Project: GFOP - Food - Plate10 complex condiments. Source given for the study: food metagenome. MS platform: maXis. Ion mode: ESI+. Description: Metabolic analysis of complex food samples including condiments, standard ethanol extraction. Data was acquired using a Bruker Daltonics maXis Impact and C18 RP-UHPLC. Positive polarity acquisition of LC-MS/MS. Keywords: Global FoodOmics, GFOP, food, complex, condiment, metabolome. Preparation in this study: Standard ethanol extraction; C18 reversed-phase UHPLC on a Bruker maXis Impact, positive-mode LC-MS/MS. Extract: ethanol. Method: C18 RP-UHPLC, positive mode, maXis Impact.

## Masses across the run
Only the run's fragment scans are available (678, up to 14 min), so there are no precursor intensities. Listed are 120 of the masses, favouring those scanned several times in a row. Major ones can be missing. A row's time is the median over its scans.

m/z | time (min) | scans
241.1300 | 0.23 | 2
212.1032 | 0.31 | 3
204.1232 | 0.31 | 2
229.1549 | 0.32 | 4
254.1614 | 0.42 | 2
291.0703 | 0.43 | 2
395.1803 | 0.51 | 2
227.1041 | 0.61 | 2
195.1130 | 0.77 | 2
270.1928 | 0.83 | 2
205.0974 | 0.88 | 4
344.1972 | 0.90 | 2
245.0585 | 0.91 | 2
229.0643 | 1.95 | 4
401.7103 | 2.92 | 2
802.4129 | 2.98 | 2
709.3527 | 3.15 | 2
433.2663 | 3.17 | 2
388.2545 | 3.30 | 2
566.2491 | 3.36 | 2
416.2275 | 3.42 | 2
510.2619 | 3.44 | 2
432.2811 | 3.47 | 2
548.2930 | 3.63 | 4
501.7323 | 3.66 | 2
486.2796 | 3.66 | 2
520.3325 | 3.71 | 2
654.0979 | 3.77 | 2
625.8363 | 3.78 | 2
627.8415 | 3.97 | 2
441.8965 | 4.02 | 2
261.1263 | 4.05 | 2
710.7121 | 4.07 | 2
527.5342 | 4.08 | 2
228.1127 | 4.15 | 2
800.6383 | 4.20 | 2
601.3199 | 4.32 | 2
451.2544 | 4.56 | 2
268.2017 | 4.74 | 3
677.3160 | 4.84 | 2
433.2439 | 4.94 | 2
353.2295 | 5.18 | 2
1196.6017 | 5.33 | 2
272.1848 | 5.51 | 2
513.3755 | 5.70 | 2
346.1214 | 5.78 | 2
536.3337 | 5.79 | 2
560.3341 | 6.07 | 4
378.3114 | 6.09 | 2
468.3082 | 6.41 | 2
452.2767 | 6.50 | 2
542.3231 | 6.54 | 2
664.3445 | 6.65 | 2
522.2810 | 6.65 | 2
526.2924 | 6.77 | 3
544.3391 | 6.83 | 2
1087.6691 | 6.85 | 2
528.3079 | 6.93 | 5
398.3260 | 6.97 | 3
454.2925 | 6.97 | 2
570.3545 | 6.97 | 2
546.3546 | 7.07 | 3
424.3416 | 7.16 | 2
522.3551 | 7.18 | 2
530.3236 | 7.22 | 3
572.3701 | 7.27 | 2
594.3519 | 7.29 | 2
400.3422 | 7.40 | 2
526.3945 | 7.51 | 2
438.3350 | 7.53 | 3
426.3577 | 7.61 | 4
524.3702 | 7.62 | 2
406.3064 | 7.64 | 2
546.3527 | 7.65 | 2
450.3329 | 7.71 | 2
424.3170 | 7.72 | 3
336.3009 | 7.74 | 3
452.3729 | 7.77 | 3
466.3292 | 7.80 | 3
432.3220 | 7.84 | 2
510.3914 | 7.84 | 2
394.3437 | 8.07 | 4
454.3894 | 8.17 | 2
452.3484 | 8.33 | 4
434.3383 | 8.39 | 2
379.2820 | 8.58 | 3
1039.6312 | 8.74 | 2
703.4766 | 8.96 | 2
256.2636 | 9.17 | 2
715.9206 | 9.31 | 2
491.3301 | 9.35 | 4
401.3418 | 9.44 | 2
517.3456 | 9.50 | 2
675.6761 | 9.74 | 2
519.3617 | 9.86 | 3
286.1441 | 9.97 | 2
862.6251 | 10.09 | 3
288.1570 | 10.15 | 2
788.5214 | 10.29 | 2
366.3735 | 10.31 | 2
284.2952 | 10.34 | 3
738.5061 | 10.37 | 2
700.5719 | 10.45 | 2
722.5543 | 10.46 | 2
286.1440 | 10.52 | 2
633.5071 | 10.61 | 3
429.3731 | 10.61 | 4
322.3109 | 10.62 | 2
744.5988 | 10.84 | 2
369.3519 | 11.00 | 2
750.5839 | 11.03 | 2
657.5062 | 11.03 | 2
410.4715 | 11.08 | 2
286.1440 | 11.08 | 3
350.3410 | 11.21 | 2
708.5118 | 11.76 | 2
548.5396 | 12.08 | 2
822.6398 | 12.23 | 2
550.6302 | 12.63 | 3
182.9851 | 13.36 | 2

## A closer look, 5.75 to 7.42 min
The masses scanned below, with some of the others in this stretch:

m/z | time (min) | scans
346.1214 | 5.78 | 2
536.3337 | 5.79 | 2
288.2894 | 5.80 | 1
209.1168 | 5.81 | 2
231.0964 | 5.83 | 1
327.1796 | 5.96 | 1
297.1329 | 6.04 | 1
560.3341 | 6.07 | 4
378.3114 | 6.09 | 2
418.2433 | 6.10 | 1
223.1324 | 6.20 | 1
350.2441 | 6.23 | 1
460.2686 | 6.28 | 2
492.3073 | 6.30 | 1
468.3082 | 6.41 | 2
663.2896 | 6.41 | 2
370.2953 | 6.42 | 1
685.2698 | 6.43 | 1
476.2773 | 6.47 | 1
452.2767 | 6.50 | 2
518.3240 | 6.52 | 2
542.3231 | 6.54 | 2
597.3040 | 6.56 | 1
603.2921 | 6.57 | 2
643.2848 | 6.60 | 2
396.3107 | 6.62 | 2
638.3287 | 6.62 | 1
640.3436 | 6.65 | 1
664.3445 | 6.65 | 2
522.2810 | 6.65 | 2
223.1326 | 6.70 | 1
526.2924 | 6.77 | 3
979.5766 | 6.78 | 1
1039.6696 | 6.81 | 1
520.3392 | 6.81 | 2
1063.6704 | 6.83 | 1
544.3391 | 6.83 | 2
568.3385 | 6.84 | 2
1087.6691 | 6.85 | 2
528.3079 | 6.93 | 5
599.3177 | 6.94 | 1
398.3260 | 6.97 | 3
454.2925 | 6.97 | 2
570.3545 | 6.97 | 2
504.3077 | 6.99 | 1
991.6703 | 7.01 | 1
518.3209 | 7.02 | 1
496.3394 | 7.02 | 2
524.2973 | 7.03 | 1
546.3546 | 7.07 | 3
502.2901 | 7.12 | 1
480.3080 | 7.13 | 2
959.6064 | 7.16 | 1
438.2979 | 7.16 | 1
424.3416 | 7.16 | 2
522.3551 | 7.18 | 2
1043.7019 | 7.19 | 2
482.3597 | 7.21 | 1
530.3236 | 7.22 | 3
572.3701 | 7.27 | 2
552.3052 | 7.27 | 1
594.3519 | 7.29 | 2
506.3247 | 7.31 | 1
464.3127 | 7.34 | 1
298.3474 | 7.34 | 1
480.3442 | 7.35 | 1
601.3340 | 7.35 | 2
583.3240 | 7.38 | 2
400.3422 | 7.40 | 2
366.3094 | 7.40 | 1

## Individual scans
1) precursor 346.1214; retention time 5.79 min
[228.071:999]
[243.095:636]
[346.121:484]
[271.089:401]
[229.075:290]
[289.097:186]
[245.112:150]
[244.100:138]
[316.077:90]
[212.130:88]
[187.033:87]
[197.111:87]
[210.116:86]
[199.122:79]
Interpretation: Best formula C17H19N3O3S as [M+H]+; not identified further.
Assigned peaks: 187.033 C10H7N2S+ (C7H13NO3 lost); 228.071 C13H12N2S+•; 243.095 C14H15N2S+ (C3H5NO3 lost); 245.112 C14H17N2S+ (C3H3NO3 lost); 271.089 C15H15N2OS+ (C2H5NO2 lost); 346.121 precursor

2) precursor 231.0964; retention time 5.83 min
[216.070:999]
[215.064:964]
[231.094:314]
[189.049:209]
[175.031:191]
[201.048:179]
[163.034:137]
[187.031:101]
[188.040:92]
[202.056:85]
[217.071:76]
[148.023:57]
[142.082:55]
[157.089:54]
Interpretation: Neutral losses: C3H6 to 189.049, C5H8 to 163.034.

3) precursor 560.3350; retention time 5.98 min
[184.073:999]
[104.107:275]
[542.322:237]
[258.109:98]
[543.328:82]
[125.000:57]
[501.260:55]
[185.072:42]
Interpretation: Ion C28H51NO8P+, likely [M+H]+ of C28H50NO8P; structure open. Confidence 0.99. Likely class: Glycerophospholipids.
Assigned peaks: 104.107 C5H14NO+; 125.000 C2H6O4P+; 184.073 C5H15NO4P+; 258.109 C8H21NO6P+; 501.260 C25H42O8P+ (C3H9N lost); 542.322 C28H49NO7P+ (H2O lost)

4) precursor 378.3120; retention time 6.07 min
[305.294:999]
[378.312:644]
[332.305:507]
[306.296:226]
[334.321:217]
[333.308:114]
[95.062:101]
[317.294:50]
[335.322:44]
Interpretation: Ion C22H40N3O2+, likely [M+H]+ of C22H39N3O2; structure open. Confidence 0.97. Likely class: Carboxylic acids and derivatives.
Structure candidates for C22H39N3O2 [M+H]+, most likely first: 0.19 CCCCCCCCCCCCCCCC1NC(C(=O)O)Cc2[nH]cnc21 (in silico); 0.81 none of these
Assigned peaks: 305.294 C20H37N2+ (C2H3NO2 lost); 317.294 C21H37N2+ (CH3NO2 lost); 332.305 C21H38N3+ (CH2O2 lost); 334.321 C21H40N3+ (CO2 lost); 378.312 precursor

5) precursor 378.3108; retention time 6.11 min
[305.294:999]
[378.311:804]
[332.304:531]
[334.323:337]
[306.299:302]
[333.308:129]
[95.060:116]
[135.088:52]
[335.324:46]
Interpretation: Neutral losses: CH2O2 to 332.304. Fragments with one fitting formula: 95.060 C5H7N2+.

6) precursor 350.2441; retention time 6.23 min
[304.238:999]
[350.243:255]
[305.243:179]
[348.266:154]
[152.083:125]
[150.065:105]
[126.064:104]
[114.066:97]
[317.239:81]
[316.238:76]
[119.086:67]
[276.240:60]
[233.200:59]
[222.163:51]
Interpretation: Formula candidates: C19H32N3O3+, score 0.85. If right, neutral C19H31N3O3, [M+H]+. Assuming C19H32N3O3+: assigned product ions: 304.238 C18H30N3O+, 119.086 C9H11+, 114.066 C4H8N3O+. Neutral losses: CH2O2 to 304.238.

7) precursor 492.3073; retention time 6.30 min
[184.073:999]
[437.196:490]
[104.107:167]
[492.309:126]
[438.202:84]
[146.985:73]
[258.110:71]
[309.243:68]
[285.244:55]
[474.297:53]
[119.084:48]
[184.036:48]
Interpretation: Likely the lipid LPC 16:2 (C24H46NO7P, [M+H]+). Confidence 0.83.
Assigned peaks: 104.107 C5H14NO+; 146.985 C4H4O4P+; 184.073 C5H15NO4P+; 258.110 C8H21NO6P+; 309.243 C19H33O3+ (C5H14NO4P lost); 474.297 C24H45NO6P+ (H2O lost); 492.309 precursor

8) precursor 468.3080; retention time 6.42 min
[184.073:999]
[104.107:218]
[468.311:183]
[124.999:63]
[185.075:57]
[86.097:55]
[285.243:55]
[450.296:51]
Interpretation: [M+H]+ of LPC 14:0, C22H46NO7P (rule-based lipid annotation). Branching and the place of the chain on the backbone are not determined.
Assigned peaks: 86.097 C5H12N+; 104.107 C5H14NO+; 184.073 C5H15NO4P+; 285.243 C17H33O3+ (C5H14NO4P lost); 450.296 C22H45NO6P+ (H2O lost); 468.311 precursor

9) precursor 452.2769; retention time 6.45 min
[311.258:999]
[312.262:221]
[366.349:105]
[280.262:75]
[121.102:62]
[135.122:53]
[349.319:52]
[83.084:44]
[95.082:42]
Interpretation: Lipid: LPE 16:1 (C21H42NO7P, [M+H]+).
Assigned peaks: 311.258 C19H35O3+ (C2H8NO4P lost)

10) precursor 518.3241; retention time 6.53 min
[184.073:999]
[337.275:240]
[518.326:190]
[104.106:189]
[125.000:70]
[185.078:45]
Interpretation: Fragments are those of a lysophosphatidylcholine. Mass fits LPC 18:3, C26H48NO7P, as [M+H]+. The chain is known only by its carbons and double bonds.
Assigned peaks: 104.106 C5H14NO+; 125.000 C2H6O4P+; 184.073 C5H15NO4P+; 337.275 C21H37O3+ (C5H12NO4P lost); 518.326 precursor

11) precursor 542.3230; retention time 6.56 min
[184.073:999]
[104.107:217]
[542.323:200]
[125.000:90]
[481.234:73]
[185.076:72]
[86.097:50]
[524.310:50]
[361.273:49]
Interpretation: LPC 20:5, C28H48NO7P, [M+H]+; lysophosphatidylcholine by its class-specific fragments.
Assigned peaks: 86.097 C5H12N+; 104.107 C5H14NO+; 125.000 C2H6O4P+; 184.073 C5H15NO4P+; 361.273 C23H37O3+ (C5H12NO4P lost); 542.323 precursor

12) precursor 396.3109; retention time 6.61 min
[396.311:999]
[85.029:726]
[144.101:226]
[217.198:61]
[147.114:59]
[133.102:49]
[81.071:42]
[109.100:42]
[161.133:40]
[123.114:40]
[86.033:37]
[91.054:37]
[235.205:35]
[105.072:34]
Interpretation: Ion formula C23H42NO4+; adduct and structure open. Confidence 0.96. Likely class: Fatty Acyls. This scan alone may not settle the call.
Assigned peaks: 85.029 C4H5O2+; 91.054 C7H7+; 109.100 C8H13+; 133.102 C10H13+; 161.133 C12H17+; 235.205 C16H27O+ (C7H15NO3 lost); 396.311 precursor

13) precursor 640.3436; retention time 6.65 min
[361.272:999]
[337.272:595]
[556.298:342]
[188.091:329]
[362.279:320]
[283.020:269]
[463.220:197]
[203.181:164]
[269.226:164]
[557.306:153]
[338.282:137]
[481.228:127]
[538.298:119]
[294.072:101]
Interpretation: Ion formula probably C29H55NO12P+. Confidence 0.82.
Structure candidates for C29H54NO12P [M+H]+, most likely first: 0.16 CCCCCC=CCC=CCCCCCCCC(=O)OCC(O)COP(=O)(O)OCCNCC1(O)OCC(O)C(O)C1O; 0.12 CCCCCC=CCC=CCCCCCCCC(=O)OC(CO)COP(=O)(O)OCCNCC1(O)OCC(O)C(O)C1O; 0.03 Hexosyl LPE 18:2, CCCCCC=CCC=CCCCCCCCC(=O)OC(CO)COP(=O)(O)OCCNC1OC(CO)C(O)C(O)C1O; 0.69 none of these
Assigned peaks: 188.091 C8H14NO4+; 269.226 C20H29+; 283.020 C8H12O9P+; 337.272 C21H37O3+; 338.282 C17H41NO3P+; 361.272 C23H37O3+; 538.298 C21H49NO12P+ (C8H6 lost); 557.306 C25H50O11P+ (C4H5NO lost)

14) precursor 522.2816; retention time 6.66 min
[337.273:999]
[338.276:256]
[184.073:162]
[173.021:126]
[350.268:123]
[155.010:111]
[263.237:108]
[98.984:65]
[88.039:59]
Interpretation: Likely the lipid LPS 18:2 (C24H44NO9P, [M+H]+). Confidence 0.72.
Assigned peaks: 88.039 C3H6NO2+; 98.984 H4O4P+; 155.010 C3H8O5P+; 173.021 C3H10O6P+; 184.073 C5H15NO4P+; 263.237 C18H31O+; 337.273 C21H37O3+ (C3H8NO6P lost); 350.268 C21H36NO3+ (C3H9O6P lost)

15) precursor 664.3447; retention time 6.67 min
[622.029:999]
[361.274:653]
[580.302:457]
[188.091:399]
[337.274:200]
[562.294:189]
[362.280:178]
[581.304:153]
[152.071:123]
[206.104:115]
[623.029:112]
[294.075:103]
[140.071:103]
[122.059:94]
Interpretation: Ion C31H55NO12P+, likely [M+H]+ of C31H54NO12P; structure open. Confidence 0.78.
Structure candidates for C31H54NO12P [M+H]+, most likely first: 0.13 CCCCCC=CCC=CCC=CCC=CCCCC(=O)OC(CO)COP(=O)(O)OCCNCC1(O)OCC(O)C(O)C1O (in silico); 0.06 CCCCCC=CCC=CCC=CCC=CCCCC(=O)OCC(O)COP(=O)(O)OCCNCC1(O)OCC(O)C(O)C1O (in silico); 0.81 none of these
Assigned peaks: 122.059 C7H8NO+; 140.071 C7H10NO2+; 152.071 C8H10NO2+; 188.091 C8H14NO4+; 337.274 C21H37O3+; 361.274 C23H37O3+; 562.294 C30H45NO7P+; 580.302 C30H47NO8P+

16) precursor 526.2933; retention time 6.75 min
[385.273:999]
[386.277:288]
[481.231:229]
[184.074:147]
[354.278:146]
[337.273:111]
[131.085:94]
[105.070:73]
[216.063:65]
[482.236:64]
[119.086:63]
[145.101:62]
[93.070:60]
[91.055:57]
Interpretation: Ion formula C27H45NO7P+; adduct and structure open. Confidence 0.99. Likely class: Glycerophospholipids.
Assigned peaks: 91.055 C7H7+; 93.070 C7H9+; 105.070 C8H9+; 119.086 C9H11+; 131.085 C10H11+; 145.101 C11H13+; 184.074 C5H15NO4P+; 216.063 C5H15NO6P+; 337.273 C21H37O3+ (C6H8NO4P lost); 385.273 C25H37O3+ (C2H8NO4P lost)

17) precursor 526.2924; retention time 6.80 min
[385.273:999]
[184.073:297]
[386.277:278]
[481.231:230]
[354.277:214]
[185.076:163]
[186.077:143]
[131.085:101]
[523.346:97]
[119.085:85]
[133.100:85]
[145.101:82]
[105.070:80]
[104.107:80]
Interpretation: Ion formula probably C27H45NO7P+. Confidence 0.82. Likely class: Glycerophospholipids. This scan alone may not settle the call.
Assigned peaks: 104.107 C5H14NO+; 105.070 C8H9+; 119.085 C9H11+; 131.085 C10H11+; 145.101 C11H13+; 184.073 C5H15NO4P+; 385.273 C25H37O3+ (C2H8NO4P lost)

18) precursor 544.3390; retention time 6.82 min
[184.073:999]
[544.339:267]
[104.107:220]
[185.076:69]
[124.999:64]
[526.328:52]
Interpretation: Fragments are those of a lysophosphatidylcholine. Mass fits LPC 20:4, C28H50NO7P, as [M+H]+.
Assigned peaks: 104.107 C5H14NO+; 124.999 C2H6O4P+; 184.073 C5H15NO4P+; 526.328 C28H49NO6P+ (H2O lost); 544.339 precursor

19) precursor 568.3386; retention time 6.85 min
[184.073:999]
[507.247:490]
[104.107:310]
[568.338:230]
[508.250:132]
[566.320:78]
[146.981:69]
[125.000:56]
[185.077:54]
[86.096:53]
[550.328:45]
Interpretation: Likely the lipid LPC 22:6 (C30H50NO7P, [M+H]+). Confidence 0.80.
Assigned peaks: 86.096 C5H12N+; 104.107 C5H14NO+; 125.000 C2H6O4P+; 184.073 C5H15NO4P+; 550.328 C30H49NO6P+ (H2O lost); 568.338 precursor

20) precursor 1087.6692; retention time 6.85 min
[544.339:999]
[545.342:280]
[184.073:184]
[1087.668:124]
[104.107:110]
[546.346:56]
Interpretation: Comes out with scan 18, and the two masses fit one molecule, C28H50NO7P, as [M+H]+ there and [2M+H]+ here. That would make the ion C56H101N2O14P2+.

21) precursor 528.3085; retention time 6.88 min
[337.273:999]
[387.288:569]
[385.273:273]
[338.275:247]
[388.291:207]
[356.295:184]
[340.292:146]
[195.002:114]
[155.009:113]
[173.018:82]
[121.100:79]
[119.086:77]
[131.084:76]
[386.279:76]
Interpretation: Ion formula probably C27H47NO7P+. Confidence 0.80. Likely class: Glycerophospholipids. This scan alone may not settle the call.
Assigned peaks: 119.086 C9H11+; 121.100 C9H13+; 337.273 C21H37O3+ (C6H10NO4P lost); 356.295 C24H38NO+ (C3H9O6P lost); 387.288 C25H39O3+ (C2H8NO4P lost)

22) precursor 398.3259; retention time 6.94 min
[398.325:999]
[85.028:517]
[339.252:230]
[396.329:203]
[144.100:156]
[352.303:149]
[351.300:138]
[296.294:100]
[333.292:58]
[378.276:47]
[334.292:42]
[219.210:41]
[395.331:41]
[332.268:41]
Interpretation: Ion formula C23H44NO4+; adduct and structure open. Confidence 0.98. Likely class: Fatty Acyls. This scan alone may not settle the call.
Assigned peaks: 85.028 C4H5O2+; 219.210 C16H27+ (C7H17NO4 lost); 296.294 C19H38NO+ (C4H6O3 lost); 339.252 C20H35O4+ (C3H9N lost); 398.325 precursor

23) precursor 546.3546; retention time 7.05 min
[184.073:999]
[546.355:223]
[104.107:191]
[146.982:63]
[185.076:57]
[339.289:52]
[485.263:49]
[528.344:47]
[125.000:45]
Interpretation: Likely the lipid LPC 20:3 (C28H52NO7P, [M+H]+). Confidence 0.73.
Assigned peaks: 104.107 C5H14NO+; 125.000 C2H6O4P+; 184.073 C5H15NO4P+; 339.289 C21H39O3+; 528.344 C28H51NO6P+ (H2O lost); 546.355 precursor

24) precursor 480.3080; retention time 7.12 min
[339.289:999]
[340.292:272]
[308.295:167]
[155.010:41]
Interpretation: lysophosphatidylethanolamine; LPE 18:1; C23H46NO7P; [M+H]+.
Assigned peaks: 155.010 C3H8O5P+; 308.295 C20H38NO+ (C3H9O6P lost); 339.289 C21H39O3+ (C2H8NO4P lost)

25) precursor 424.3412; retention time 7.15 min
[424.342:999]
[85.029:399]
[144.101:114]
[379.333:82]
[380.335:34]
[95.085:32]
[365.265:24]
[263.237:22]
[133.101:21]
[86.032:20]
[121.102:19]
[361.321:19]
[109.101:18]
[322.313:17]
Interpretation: Likely the lipid CAR 18:2 (C25H46NO4, [M]+). Confidence 0.90.
Assigned peaks: 85.029 C4H5O2+; 95.085 C7H11+; 109.101 C8H13+; 133.101 C10H13+; 144.101 C7H14NO2+; 263.237 C18H31O+ (C7H15NO3 lost); 424.342 precursor

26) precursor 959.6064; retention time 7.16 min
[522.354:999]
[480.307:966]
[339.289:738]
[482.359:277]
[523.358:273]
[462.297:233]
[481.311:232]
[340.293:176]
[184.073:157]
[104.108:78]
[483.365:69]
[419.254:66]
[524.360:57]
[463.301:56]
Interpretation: Appears at about the same time as scan 24, and together they fit one molecule, C23H46NO7P, as [M+H]+ there and [2M+H]+ here. The ion is then C46H93N2O14P2+.
Assigned peaks: 184.073 C5H15NO4P+; 339.289 C21H39O3+; 462.297 C23H45NO6P+; 480.307 C23H47NO7P+; 482.359 C24H53NO6P+

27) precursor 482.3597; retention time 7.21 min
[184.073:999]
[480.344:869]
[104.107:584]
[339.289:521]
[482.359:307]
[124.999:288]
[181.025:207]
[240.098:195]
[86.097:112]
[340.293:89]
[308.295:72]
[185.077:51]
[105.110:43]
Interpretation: Likely the lipid LPC O-16:0 (C24H52NO6P, [M+H]+). Confidence 0.75.
Assigned peaks: 86.097 C5H12N+; 104.107 C5H14NO+; 124.999 C2H6O4P+; 181.025 C5H10O5P+; 184.073 C5H15NO4P+; 339.289 C21H39O3+; 482.359 precursor

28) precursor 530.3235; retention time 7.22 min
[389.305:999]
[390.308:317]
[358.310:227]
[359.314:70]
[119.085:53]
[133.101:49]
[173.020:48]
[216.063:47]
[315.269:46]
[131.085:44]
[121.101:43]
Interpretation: lysophosphatidylethanolamine; LPE 22:4; C27H48NO7P; [M+H]+.
Assigned peaks: 119.085 C9H11+; 121.101 C9H13+; 131.085 C10H11+; 133.101 C10H13+; 173.020 C3H10O6P+; 216.063 C5H15NO6P+; 315.269 C22H35O+; 358.310 C24H40NO+ (C3H9O6P lost); 389.305 C25H41O3+ (C2H8NO4P lost)

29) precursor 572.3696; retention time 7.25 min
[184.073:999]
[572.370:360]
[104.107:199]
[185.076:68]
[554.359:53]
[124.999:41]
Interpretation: [M+H]+ of LPC 22:4, C30H54NO7P (rule-based lipid annotation). The chain is known only by its carbons and double bonds.
Assigned peaks: 104.107 C5H14NO+; 124.999 C2H6O4P+; 184.073 C5H15NO4P+; 554.359 C30H53NO6P+ (H2O lost); 572.370 precursor

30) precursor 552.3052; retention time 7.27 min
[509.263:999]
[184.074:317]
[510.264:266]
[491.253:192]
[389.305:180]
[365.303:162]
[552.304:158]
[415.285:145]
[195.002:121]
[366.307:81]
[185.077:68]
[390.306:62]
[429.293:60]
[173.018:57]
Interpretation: Elutes with scan 28, and the two masses fit one molecule, C27H48NO7P, as [M+H]+ there and [M+Na]+ here. Tentatively the lipid LPE 22:4 (C27H48NO7P, [M+Na]+). Confidence 0.61.
Assigned peaks: 195.002 C3H9NaO6P+; 415.285 C26H39O4+; 491.253 C25H41NaO6P+ (C2H7NO lost); 509.263 C25H43NaO7P+ (C2H5N lost); 552.304 precursor

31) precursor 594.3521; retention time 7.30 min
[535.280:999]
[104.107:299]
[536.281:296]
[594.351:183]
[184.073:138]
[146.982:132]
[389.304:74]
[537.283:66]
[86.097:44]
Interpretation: Elutes with scan 29, and the two masses fit one molecule, C30H54NO7P, as [M+H]+ there and [M+Na]+ here. Tentatively the lipid LPC 22:4 (C30H54NO7P, [M+Na]+). Confidence 0.53.
Assigned peaks: 86.097 C5H12N+; 104.107 C5H14NO+; 146.982 C2H5NaO4P+; 535.280 C27H45NaO7P+ (C3H9N lost); 594.351 precursor

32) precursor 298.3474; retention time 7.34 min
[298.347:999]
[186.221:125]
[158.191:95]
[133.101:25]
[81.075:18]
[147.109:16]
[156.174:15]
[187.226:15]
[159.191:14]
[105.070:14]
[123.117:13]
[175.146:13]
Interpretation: Ion formula probably C20H44N+. This spectrum alone may not be enough to confirm it.

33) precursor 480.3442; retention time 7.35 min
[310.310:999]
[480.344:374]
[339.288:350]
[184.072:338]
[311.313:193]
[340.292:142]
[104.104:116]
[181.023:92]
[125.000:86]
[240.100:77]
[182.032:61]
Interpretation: Ion formula probably C24H51NO6P+. This spectrum alone may not be enough to confirm it. Confidence 0.70.
Assigned peaks: 125.000 C2H6O4P+; 240.100 C8H19NO5P+; 310.310 C20H40NO+ (C4H11O5P lost); 339.288 C21H39O3+; 480.344 precursor

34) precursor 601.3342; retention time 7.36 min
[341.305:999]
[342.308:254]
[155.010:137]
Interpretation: Likely the lipid LPI 18:0 (C27H53O12P, [M+H]+). Confidence 0.78.
Assigned peaks: 155.010 C3H8O5P+; 341.305 C21H41O3+

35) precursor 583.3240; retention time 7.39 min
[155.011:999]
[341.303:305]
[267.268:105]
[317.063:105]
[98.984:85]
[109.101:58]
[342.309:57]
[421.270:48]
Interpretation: Likely the lipid LPI 18:0 (C27H53O12P, [M+H-H2O]+). Confidence 0.78.
Assigned peaks: 98.984 H4O4P+; 109.101 C8H13+; 155.011 C3H8O5P+; 267.268 C18H35O+; 317.063 C9H18O10P+; 341.303 C21H41O3+; 421.270 C21H42O6P+ (C6H10O5 lost)

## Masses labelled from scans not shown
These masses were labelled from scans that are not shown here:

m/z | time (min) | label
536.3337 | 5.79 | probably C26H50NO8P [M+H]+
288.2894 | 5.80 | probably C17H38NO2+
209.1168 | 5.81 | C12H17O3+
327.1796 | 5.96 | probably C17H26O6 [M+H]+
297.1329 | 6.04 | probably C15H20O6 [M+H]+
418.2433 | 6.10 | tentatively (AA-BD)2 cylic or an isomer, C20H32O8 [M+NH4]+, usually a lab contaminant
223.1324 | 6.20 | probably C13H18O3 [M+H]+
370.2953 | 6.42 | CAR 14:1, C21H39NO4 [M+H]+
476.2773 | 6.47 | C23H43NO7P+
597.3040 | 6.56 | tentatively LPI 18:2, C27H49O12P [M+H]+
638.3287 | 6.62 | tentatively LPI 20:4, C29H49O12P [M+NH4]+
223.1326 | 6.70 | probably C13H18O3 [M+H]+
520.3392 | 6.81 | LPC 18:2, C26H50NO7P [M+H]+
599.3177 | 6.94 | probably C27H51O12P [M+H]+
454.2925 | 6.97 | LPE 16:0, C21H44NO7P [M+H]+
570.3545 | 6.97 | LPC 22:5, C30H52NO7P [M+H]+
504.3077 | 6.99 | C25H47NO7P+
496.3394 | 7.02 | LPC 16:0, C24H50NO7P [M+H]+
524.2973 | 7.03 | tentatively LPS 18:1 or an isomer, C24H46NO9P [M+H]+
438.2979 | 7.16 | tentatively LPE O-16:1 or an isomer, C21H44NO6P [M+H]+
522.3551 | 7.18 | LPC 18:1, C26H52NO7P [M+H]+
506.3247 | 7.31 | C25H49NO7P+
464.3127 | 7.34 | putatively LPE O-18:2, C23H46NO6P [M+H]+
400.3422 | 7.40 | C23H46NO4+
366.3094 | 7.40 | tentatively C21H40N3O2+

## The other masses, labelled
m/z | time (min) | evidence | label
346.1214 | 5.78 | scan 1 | probably C17H19N3O3S [M+H]+
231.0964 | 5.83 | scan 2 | unknown
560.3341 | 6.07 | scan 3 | probably C28H50NO8P [M+H]+
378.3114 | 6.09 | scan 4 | probably C22H39N3O2 [M+H]+
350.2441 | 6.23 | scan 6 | unknown
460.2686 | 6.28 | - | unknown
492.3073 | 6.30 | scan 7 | likely LPC 16:2, C24H46NO7P [M+H]+
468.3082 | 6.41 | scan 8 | LPC 14:0, C22H46NO7P [M+H]+
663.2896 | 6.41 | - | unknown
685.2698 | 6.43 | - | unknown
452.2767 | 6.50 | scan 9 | LPE 16:1, C21H42NO7P [M+H]+
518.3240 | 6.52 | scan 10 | LPC 18:3, C26H48NO7P [M+H]+
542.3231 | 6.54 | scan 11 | LPC 20:5, C28H48NO7P [M+H]+
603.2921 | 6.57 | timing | probably [M+H-H2O]+ of the molecule that gives 638.3287 (tentatively LPI 20:4)
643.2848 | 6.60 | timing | probably [M+Na]+ of the molecule that gives 638.3287 (tentatively LPI 20:4)
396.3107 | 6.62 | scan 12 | probably C23H42NO4+
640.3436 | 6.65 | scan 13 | tentatively C29H55NO12P+
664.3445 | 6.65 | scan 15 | probably C31H54NO12P [M+H]+
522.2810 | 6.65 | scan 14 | likely LPS 18:2, C24H44NO9P [M+H]+
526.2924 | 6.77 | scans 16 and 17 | C27H45NO7P+
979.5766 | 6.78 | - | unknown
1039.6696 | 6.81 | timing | probably [2M+H]+ of the molecule that gives 520.3392 (LPC 18:2)
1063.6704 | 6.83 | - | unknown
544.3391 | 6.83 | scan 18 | LPC 20:4, C28H50NO7P [M+H]+
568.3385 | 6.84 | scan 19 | likely LPC 22:6, C30H50NO7P [M+H]+
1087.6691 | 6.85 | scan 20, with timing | probably [2M+H]+ of the molecule that gives 544.3391 (LPC 20:4)
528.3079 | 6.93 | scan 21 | tentatively C27H47NO7P+
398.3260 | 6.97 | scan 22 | probably C23H44NO4+
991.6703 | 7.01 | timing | probably [2M+H]+ of the molecule that gives 496.3394 (LPC 16:0)
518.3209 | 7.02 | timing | probably [M+Na]+ of the molecule that gives 496.3394 (LPC 16:0)
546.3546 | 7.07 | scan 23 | likely LPC 20:3, C28H52NO7P [M+H]+
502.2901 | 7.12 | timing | probably [M+Na]+ of the molecule that gives 480.3080 (LPE 18:1)
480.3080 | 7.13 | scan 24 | LPE 18:1, C23H46NO7P [M+H]+
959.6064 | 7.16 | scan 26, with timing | probably [2M+H]+ of the molecule that gives 480.3080 (LPE 18:1)
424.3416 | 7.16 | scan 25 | likely CAR 18:2, C25H46NO4 [M]+
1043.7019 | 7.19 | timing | probably [2M+H]+ of the molecule that gives 522.3551 (LPC 18:1)
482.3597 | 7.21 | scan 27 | likely LPC O-16:0, C24H52NO6P [M+H]+
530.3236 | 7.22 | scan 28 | LPE 22:4, C27H48NO7P [M+H]+
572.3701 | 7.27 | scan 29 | LPC 22:4, C30H54NO7P [M+H]+
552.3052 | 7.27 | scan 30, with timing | probably [M+Na]+ of the molecule that gives 530.3236 (LPE 22:4)
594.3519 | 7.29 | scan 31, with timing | probably [M+Na]+ of the molecule that gives 572.3701 (LPC 22:4)
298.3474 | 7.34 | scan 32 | tentatively C20H44N+
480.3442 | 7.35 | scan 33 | tentatively C24H51NO6P+
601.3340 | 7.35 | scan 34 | likely LPI 18:0, C27H53O12P [M+H]+
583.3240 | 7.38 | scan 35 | likely LPI 18:0, C27H53O12P [M+H-H2O]+

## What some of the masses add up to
- At 6.62 min, 3 masses probably come from one molecule, tentatively LPI 20:4 (C29H49O12P): 638.3287 [M+NH4]+, 643.2848 [M+Na]+ and 603.2921 [M+H-H2O]+.
- At 6.81 min, 2 masses probably come from one molecule, LPC 18:2 (C26H50NO7P): 520.3392 [M+H]+ and 1039.6696 [2M+H]+.
- At 6.83 min, 2 masses probably come from one molecule, LPC 20:4 (C28H50NO7P): 544.3391 [M+H]+ and 1087.6691 [2M+H]+.
- At 7.02 min, 3 masses probably come from one molecule, LPC 16:0 (C24H50NO7P): 496.3394 [M+H]+, 518.3209 [M+Na]+ and 991.6703 [2M+H]+.
- At 7.13 min, 3 masses probably come from one molecule, LPE 18:1 (C23H46NO7P): 480.3080 [M+H]+, 502.2901 [M+Na]+ and 959.6064 [2M+H]+.
- At 7.18 min, 2 masses probably come from one molecule, LPC 18:1 (C26H52NO7P): 522.3551 [M+H]+ and 1043.7019 [2M+H]+.
- At 7.22 min, 2 masses probably come from one molecule, LPE 22:4 (C27H48NO7P): 530.3236 [M+H]+ and 552.3052 [M+Na]+.
- At 7.27 min, 2 masses probably come from one molecule, LPC 22:4 (C30H54NO7P): 572.3701 [M+H]+ and 594.3519 [M+Na]+.